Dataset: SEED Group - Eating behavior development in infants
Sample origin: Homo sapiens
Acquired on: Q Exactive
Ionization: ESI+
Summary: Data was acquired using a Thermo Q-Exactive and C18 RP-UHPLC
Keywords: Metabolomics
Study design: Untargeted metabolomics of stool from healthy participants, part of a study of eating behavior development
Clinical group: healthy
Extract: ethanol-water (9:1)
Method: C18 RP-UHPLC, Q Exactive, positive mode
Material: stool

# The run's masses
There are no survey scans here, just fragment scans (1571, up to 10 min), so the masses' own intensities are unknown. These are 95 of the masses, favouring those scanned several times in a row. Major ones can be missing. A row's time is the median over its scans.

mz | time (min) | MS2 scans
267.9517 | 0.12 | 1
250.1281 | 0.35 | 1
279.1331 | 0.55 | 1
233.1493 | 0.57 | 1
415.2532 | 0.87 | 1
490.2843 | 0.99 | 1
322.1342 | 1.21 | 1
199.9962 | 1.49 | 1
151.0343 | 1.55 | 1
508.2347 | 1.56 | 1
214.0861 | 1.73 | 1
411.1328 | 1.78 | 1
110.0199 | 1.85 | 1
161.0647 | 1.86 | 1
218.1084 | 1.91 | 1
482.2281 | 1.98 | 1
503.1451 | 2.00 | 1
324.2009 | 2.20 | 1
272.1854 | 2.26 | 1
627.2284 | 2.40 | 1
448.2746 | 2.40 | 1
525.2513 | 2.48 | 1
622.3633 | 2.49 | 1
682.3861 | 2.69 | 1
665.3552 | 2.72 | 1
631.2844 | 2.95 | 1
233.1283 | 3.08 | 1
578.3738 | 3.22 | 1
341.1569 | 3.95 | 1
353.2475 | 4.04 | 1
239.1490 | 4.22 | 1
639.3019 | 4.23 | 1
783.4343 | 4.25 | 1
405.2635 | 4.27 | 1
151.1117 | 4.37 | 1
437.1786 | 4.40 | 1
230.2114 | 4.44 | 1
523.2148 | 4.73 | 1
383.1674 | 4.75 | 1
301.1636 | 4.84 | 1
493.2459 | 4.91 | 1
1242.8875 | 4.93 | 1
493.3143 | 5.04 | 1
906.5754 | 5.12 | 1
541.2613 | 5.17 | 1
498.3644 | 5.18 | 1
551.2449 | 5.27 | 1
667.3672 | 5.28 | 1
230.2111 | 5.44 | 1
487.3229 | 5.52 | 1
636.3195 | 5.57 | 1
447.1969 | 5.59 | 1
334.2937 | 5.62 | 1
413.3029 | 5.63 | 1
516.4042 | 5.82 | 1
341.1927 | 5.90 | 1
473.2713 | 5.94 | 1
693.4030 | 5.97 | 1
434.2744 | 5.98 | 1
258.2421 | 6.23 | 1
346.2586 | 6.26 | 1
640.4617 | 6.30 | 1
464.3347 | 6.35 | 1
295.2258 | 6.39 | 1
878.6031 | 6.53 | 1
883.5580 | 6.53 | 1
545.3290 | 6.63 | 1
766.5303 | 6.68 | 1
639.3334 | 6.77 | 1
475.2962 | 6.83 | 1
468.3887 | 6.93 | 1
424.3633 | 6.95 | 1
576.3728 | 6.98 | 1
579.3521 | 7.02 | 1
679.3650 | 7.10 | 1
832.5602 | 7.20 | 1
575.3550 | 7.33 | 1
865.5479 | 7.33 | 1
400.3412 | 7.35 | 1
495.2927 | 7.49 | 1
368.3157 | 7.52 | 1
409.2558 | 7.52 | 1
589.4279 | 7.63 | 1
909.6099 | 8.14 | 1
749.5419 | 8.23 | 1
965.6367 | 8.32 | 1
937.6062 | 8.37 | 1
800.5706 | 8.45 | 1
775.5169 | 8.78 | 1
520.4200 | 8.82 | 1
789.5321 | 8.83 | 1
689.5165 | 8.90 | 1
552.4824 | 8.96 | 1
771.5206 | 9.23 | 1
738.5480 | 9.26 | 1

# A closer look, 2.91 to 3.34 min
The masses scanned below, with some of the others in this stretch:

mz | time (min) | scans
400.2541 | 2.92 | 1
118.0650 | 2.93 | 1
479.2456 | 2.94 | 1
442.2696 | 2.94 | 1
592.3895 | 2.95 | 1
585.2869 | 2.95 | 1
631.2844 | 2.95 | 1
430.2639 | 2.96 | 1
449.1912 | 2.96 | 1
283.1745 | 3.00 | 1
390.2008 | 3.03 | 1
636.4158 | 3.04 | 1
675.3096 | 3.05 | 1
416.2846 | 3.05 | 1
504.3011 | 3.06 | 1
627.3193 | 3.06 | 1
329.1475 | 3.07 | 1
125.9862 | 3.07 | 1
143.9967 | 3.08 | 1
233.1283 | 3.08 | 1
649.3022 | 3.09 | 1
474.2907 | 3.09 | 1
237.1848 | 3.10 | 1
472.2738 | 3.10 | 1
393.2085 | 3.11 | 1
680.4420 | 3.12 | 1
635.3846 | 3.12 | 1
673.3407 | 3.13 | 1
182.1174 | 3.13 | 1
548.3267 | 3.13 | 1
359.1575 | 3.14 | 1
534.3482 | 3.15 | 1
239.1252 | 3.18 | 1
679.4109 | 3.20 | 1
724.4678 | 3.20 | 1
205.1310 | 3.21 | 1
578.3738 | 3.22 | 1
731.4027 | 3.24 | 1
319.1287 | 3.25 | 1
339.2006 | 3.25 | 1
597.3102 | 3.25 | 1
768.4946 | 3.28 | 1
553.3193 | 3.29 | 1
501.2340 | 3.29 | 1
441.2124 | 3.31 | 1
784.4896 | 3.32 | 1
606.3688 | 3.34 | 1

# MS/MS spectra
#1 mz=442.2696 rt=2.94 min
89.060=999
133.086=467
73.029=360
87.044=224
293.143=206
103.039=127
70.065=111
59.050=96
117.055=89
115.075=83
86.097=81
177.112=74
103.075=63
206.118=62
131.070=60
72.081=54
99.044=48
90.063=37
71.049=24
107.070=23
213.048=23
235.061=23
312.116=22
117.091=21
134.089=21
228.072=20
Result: C25H36N3O4+; most likely C25H35N3O4 as [M+H]+. No structure assigned. A better scan would help confirm this. Confidence 0.82.
Possible structures for C25H35N3O4 [M+H]+ (probability):
  NCCCCN(CCCNC(=O)CCc1ccc(O)cc1)C(=O)CCc1ccc(O)cc1 (in silico): 0.13
  O=C(CCc1ccc(O)cc1)NCCCCNCCCNC(=O)CCc1ccc(O)cc1 (in silico): 0.03
  not listed: 0.84
Peaks:
  206.118 = C12H16NO2+
  131.070 = C6H11O3+
  117.055 = C5H9O3+
  115.075 = C6H11O2+
  103.075 = C5H11O2+
  103.039 = C4H7O3+
  99.044 = C5H7O2+
  87.044 = C4H7O2+
  86.097 = C5H12N+
  73.029 = C3H5O2+
  72.081 = C4H10N+
  70.065 = C4H8N+
  59.050 = C3H7O+

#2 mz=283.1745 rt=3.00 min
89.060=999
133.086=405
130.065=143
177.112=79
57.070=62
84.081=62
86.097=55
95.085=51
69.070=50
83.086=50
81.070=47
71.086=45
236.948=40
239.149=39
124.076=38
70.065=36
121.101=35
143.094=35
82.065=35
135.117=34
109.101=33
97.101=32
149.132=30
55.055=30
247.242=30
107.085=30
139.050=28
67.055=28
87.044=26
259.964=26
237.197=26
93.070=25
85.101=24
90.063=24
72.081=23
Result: Likely Hexaethylene glycol, OCCOCCOCCOCCOCCOCCO (C12H26O7, [M+H]+). Confidence 0.86. Class: Organooxygen compounds.
Possible structures for C12H26O7 [M+H]+ (probability):
  Hexaethylene glycol, OCCOCCOCCOCCOCCOCCO: 0.86
  not listed: 0.14
Peaks:
  177.112 = C8H17O4+ (*CCOCCOCCOCCO)
  95.085 = C7H11+
  89.060 = C4H9O2+ (*CCOCCO)
  83.086 = C6H11+
  81.070 = C6H9+
  71.086 = C5H11+
  69.070 = C5H9+
  57.070 = C4H9+

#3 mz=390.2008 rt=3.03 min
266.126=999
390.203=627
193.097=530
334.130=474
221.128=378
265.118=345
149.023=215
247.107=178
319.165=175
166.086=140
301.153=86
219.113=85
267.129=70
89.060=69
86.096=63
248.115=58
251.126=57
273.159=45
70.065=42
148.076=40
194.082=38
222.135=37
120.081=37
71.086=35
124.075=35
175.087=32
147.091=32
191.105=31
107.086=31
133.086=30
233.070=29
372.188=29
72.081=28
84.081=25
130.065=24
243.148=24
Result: Formula candidates: C20H28N3O5+, score 0.30. Small ions: 89.060 C4H9O2+, 86.096 C5H12N+.

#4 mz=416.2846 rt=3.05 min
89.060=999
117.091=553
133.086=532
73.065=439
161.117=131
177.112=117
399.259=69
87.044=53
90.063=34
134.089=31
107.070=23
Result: Likely 3,6,9,12,15,18,21,24-octaoxahexacosan-1-ol, CCOCCOCCOCCOCCOCCOCCOCCOCCO (C18H38O9, [M+NH4]+). Confidence 0.74. Class: Organooxygen compounds.
Possible structures for C18H38O9 [M+NH4]+ (probability):
  3,6,9,12,15,18,21,24-octaoxahexacosan-1-ol, CCOCCOCCOCCOCCOCCOCCOCCOCCO: 0.74
  not listed: 0.26
Peaks:
  399.259 = C18H39O9+
  177.112 = C8H17O4+
  161.117 = C8H17O3+ (*CCOCCOCCOCC)
  117.091 = C6H13O2+ (*CCOCCOCC)
  89.060 = C4H9O2+
  87.044 = C4H7O2+
  73.065 = C4H9O+ (*CCOCC)

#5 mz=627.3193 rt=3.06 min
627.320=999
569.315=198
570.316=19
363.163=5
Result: Best ion formula, uncertain: C26H52NaO15+. A better scan would help confirm this. Confidence 0.70.

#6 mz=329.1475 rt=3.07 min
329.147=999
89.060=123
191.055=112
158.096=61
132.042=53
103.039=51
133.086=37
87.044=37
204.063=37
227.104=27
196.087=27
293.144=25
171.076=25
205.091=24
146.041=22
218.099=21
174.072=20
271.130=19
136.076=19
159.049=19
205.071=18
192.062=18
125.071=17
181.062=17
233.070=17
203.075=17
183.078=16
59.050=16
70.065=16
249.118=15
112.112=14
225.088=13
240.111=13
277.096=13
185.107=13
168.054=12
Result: C16H22N2NaO4+; most likely C16H22N2O4 as [M+Na]+. No structure assigned. Confidence 0.82.
Peaks:
  329.147 = C16H22N2NaO4+ (precursor)
  271.130 = C15H20NaO3+
  227.104 = C13H16NaO2+
  225.088 = C13H14NaO2+
  205.071 = C9H12NNaO3+•
  204.063 = C9H11NNaO3+
  196.087 = C12H13NaO+•
  192.062 = C8H11NNaO3+
  191.055 = C8H10NNaO3+•
  185.107 = C12H13N2+
  183.078 = C11H12NaO+
  181.062 = C11H10NaO+
  171.076 = C7H11N2O3+
  168.054 = C10H9NaO+•
  158.096 = C11H12N+
  146.041 = C3H9NNaO4+
  136.076 = C8H10NO+
  132.042 = C6H7NNaO+
  125.071 = C6H9N2O+
  112.112 = C7H14N+
  103.039 = C4H7O3+
  87.044 = C4H7O2+
  70.065 = C4H8N+
  59.050 = C3H7O+

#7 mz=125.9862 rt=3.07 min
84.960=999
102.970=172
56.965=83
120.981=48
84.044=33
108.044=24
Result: Probably not a sample metabolite as such: calcium adduct ion, CaC3H4NO2+. Confidence 0.65.

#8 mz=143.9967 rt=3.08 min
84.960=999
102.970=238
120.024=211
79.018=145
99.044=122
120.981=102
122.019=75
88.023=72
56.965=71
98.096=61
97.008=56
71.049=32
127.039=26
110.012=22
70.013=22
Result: Reads as inorganic or metal-containing ion. A better scan would help confirm this. Confidence 0.78.

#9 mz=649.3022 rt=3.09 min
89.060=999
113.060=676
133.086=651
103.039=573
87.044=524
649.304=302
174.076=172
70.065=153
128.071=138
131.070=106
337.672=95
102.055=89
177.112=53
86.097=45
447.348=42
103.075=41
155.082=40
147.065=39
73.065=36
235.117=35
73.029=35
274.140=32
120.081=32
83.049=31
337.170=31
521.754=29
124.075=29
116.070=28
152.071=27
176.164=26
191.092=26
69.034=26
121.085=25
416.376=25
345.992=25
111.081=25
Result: Formula candidates: C25H49N2O17+, score 0.22. Small ions: 131.070 C6H11O3+, 128.071 C6H10NO2+, 113.060 C6H9O2+, 103.039 C4H7O3+, 102.055 C4H8NO2+, 89.060 C4H9O2+, 87.044 C4H7O2+, 70.065 C4H8N+. Commonly read as 89.060 (polyethylene glycol unit), 70.065 (proline immonium), though other structures fit.

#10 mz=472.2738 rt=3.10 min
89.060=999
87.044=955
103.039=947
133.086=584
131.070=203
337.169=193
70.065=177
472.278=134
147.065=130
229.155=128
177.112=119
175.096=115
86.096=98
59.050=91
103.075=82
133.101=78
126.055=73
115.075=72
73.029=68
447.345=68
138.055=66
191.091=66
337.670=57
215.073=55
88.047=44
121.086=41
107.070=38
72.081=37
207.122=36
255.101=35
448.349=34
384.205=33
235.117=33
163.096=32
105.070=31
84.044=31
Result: C20H42NO11+; most likely C20H38O11 as [M+NH4]+. No structure assigned. Confidence 0.84.
Possible structures for C20H38O11 [M+NH4]+ (probability):
  O=C1COCCOCCOCCOCCOCCOCCOCCOCCOCCO1 (in silico): 0.15
  C=COCCOCCOCCOCCOCCOCCOCCOCCOCC(=O)O: 0.03
  not listed: 0.82
Peaks:
  472.278 = C20H42NO11+ (precursor)
  191.091 = C8H15O5+
  177.112 = C8H17O4+
  175.096 = C8H15O4+
  147.065 = C6H11O4+
  131.070 = C6H11O3+
  121.086 = C5H13O3+
  115.075 = C6H11O2+
  103.075 = C5H11O2+
  103.039 = C4H7O3+
  89.060 = C4H9O2+
  87.044 = C4H7O2+
  73.029 = C3H5O2+
  59.050 = C3H7O+

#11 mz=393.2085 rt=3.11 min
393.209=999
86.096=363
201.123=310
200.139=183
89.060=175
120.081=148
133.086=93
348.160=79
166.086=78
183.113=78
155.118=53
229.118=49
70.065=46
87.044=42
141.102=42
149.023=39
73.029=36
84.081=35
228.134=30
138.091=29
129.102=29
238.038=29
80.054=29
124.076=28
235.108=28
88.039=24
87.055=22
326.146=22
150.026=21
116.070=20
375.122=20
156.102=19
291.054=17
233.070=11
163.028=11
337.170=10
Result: Formula candidates: C14H29N6O7+, score 0.35. Small ions: 156.102 C8H14NO2+, 155.118 C8H15N2O+, 141.102 C7H13N2O+, 124.076 C7H10NO+, 120.081 C8H10N+, 116.070 C5H10NO2+, 89.060 C4H9O2+, 88.039 C3H6NO2+, 87.055 C3H7N2O+, 87.044 C4H7O2+, 86.096 C5H12N+, 84.081 C5H10N+, 73.029 C3H5O2+, 70.065 C4H8N+. Commonly read as 120.081 (phenylalanine immonium), 89.060 (polyethylene glycol unit), 86.096 (leucine or isoleucine immonium), though other structures fit.

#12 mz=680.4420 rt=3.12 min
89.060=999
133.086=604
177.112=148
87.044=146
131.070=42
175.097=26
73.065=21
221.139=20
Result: C30H66NO15+; most likely C30H62O15 as [M+NH4]+. No structure assigned. Confidence 0.87.
Possible structures for C30H62O15 [M+NH4]+ (probability):
  CCOCCOCCOCCOCCOCCOCCOCCOCCOCCOCCOCCOCCOCCOCCO: 0.43
  OCCOCCOCCOCCOCCOCCOCCCCOCCOCCOCCOCCOCCOCCOCCO: 0.17
  not listed: 0.40
Peaks:
  177.112 = C8H17O4+
  131.070 = C6H11O3+
  89.060 = C4H9O2+
  87.044 = C4H7O2+

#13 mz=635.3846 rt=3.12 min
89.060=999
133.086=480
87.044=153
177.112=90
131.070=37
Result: Likely HO-PEG14-OH, OCCOCCOCCOCCOCCOCCOCCOCCOCCOCCOCCOCCOCCOCCO (C28H58O15, [M+H]+). Confidence 0.83.
Possible structures for C28H58O15 [M+H]+ (probability):
  HO-PEG14-OH, OCCOCCOCCOCCOCCOCCOCCOCCOCCOCCOCCOCCOCCOCCO: 0.83
  not listed: 0.17
Peaks:
  177.112 = C8H17O4+ (*CCOCCOCCOCCO)
  89.060 = C4H9O2+ (*CCOCCO)
  87.044 = C4H7O2+

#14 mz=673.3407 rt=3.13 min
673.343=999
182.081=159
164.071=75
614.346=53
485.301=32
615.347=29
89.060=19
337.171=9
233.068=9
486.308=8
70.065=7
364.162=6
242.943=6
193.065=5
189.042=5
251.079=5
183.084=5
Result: Comes out with scan 13, and together they fit one molecule, C28H58O15, as [M+H]+ there and [M+K]+ here. That would make the ion C28H58KO15+.

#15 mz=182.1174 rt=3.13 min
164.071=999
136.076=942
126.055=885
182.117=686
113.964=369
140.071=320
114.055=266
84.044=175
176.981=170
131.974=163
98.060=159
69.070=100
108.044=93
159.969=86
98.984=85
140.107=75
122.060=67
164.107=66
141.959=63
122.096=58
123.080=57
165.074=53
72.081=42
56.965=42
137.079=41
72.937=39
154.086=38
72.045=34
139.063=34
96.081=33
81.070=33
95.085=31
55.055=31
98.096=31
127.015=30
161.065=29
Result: C10H16NO2+; most likely C10H15NO2 as [M+H]+. No structure assigned. A better scan would help confirm this. Confidence 0.84.
Peaks:
  182.117 = C10H16NO2+ (precursor)
  164.107 = C10H14NO+
  140.107 = C8H14NO+
  140.071 = C7H10NO2+
  136.076 = C8H10NO+
  126.055 = C6H8NO2+
  123.080 = C8H11O+
  122.096 = C8H12N+
  122.060 = C7H8NO+
  114.055 = C5H8NO2+
  108.044 = C6H6NO+
  98.060 = C5H8NO+
  84.044 = C4H6NO+
  72.081 = C4H10N+
  69.070 = C5H9+

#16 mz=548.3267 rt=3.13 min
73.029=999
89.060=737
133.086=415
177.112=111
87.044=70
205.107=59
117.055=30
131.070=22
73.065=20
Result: C23H50NO13+; most likely C23H46O13 as [M+NH4]+. No structure assigned. Confidence 0.88.
Possible structures for C23H46O13 [M+NH4]+ (probability):
  O=COCCOCCOCCOCCOCCOCCOCCOCCOCCOCCOCCO (in silico): 0.20
  not listed: 0.80
Peaks:
  205.107 = C9H17O5+
  177.112 = C8H17O4+
  89.060 = C4H9O2+
  87.044 = C4H7O2+
  73.029 = C3H5O2+

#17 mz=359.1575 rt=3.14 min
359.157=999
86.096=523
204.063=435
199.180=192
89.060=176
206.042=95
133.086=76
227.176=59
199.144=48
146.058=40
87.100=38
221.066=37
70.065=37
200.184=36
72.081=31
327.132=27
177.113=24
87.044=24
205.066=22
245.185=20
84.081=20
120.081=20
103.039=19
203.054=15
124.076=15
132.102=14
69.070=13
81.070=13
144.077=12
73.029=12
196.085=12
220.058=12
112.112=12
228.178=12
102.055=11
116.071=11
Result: C17H24N2NaO5+; most likely C17H24N2O5 as [M+Na]+. No structure assigned. Confidence 0.76.
Peaks:
  359.157 = C17H24N2NaO5+ (precursor)
  327.132 = C16H20N2NaO4+
  206.042 = C8H9NNaO4+
  204.063 = C9H11NNaO3+
  199.144 = C10H19N2O2+
  146.058 = C7H9NNaO+
  87.044 = C4H7O2+
  86.096 = C5H12N+
  72.081 = C4H10N+
  70.065 = C4H8N+

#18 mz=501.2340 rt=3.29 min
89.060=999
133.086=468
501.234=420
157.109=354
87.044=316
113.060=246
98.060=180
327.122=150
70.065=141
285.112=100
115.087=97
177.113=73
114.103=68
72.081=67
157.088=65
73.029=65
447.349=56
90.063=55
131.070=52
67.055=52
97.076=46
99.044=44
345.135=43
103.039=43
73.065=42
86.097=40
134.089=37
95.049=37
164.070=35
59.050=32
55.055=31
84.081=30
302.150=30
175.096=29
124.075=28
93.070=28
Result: Small ions: 131.070 C6H11O3+, 115.087 C5H11N2O+, 113.060 C6H9O2+, 98.060 C5H8NO+, 89.060 C4H9O2+, 87.044 C4H7O2+, 73.029 C3H5O2+, 72.081 C4H10N+, 70.065 C4H8N+, 67.055 C5H7+. Commonly read as 89.060 (polyethylene glycol unit), though other structures fit.

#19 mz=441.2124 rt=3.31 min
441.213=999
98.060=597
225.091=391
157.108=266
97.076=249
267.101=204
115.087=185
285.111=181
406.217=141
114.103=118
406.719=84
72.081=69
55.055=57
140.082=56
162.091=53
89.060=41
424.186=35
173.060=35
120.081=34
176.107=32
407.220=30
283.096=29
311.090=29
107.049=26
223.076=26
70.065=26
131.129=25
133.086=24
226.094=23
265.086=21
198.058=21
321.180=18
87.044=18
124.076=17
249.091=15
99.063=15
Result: C23H29N4O5+; most likely C23H28N4O5 as [M+H]+. No structure assigned. Confidence 0.75.
Possible structures for C23H28N4O5 [M+H]+ (probability):
  N=C(N)NCCCCNC(=O)C1c2cc(CCC(=O)O)ccc2OC1c1ccc(O)cc1 (in silico): 0.13
  N=C(N)NCCCCNC(=O)C1C(c2ccc(O)cc2)C(C(=O)O)C1c1ccc(O)cc1 (in silico): 0.03
  not listed: 0.84
Peaks:
  441.213 = C23H29N4O5+ (precursor)
  424.186 = C23H26N3O5+
  311.090 = C18H15O5+
  285.111 = C17H17O4+
  283.096 = C17H15O4+
  267.101 = C17H15O3+
  225.091 = C15H13O2+
  223.076 = C15H11O2+
  176.107 = C11H14NO+
  173.060 = C11H9O2+
  162.091 = C10H12NO+
  157.108 = C6H13N4O+
  140.082 = C6H10N3O+
  131.129 = C5H15N4+
  120.081 = C8H10N+
  115.087 = C5H11N2O+
  114.103 = C5H12N3+
  107.049 = C7H7O+
  98.060 = C5H8NO+
  97.076 = C5H9N2+
  72.081 = C4H10N+
  70.065 = C4H8N+
  55.055 = C4H7+

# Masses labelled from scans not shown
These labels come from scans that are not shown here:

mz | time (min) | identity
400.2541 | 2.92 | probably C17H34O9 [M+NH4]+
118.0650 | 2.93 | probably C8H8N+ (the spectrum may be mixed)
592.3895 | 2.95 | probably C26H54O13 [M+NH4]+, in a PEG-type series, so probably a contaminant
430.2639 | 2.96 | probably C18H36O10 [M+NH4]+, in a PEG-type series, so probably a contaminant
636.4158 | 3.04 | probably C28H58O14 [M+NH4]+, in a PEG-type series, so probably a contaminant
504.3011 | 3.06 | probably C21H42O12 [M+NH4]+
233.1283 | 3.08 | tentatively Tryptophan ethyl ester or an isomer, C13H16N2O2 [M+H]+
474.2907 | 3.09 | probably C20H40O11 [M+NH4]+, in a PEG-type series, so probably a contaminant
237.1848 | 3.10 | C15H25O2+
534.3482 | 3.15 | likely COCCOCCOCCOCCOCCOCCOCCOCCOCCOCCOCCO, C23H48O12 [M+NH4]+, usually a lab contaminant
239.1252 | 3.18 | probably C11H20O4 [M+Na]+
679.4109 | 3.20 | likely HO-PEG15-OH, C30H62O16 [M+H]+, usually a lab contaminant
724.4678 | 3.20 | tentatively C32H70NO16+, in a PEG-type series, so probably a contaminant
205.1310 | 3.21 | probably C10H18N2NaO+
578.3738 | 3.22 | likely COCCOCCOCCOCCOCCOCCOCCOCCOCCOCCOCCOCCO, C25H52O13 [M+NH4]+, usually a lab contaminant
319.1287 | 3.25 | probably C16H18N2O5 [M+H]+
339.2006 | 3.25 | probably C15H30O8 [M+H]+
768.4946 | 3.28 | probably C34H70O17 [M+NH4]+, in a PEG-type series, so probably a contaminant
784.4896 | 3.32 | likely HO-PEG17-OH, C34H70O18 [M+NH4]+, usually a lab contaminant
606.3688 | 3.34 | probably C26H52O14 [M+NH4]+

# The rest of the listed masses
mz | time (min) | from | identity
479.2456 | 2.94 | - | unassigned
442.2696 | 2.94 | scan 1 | probably C25H35N3O4 [M+H]+
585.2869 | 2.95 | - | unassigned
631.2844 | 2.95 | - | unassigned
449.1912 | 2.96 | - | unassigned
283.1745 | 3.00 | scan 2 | likely Hexaethylene glycol, C12H26O7 [M+H]+, usually a lab contaminant
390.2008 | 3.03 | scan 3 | unassigned
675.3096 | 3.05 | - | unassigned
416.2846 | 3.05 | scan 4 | likely 3,6,9,12,15,18,21,24-octaoxahexacosan-1-ol, C18H38O9 [M+NH4]+, usually a lab contaminant
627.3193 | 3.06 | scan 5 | tentatively C26H52NaO15+
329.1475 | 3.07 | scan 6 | probably C16H22N2O4 [M+Na]+
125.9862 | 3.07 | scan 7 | probably a calcium adduct ion
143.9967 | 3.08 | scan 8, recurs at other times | probably an inorganic or metal-containing ion (perhaps background, or a peak's tail)
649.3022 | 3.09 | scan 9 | unassigned
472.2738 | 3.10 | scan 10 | probably C20H38O11 [M+NH4]+
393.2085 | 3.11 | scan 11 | unassigned
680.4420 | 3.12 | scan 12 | probably C30H62O15 [M+NH4]+, in a PEG-type series, so probably a contaminant
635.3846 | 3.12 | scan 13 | likely HO-PEG14-OH, C28H58O15 [M+H]+, usually a lab contaminant
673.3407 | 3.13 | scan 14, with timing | probably [M+K]+ of the molecule that gives 635.3846 (likely HO-PEG14-OH), usually a lab contaminant
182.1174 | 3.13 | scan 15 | probably C10H15NO2 [M+H]+
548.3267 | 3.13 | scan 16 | probably C23H46O13 [M+NH4]+
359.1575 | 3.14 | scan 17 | probably C17H24N2O5 [M+Na]+
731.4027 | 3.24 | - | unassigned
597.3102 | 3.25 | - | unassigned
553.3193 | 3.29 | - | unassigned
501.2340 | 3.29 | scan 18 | unassigned
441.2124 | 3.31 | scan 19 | probably C23H28N4O5 [M+H]+

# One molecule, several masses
- At 3.12 min, 2 masses probably come from one molecule, likely HO-PEG14-OH (C28H58O15), usually a lab contaminant: 635.3846 [M+H]+ and 673.3407 [M+K]+.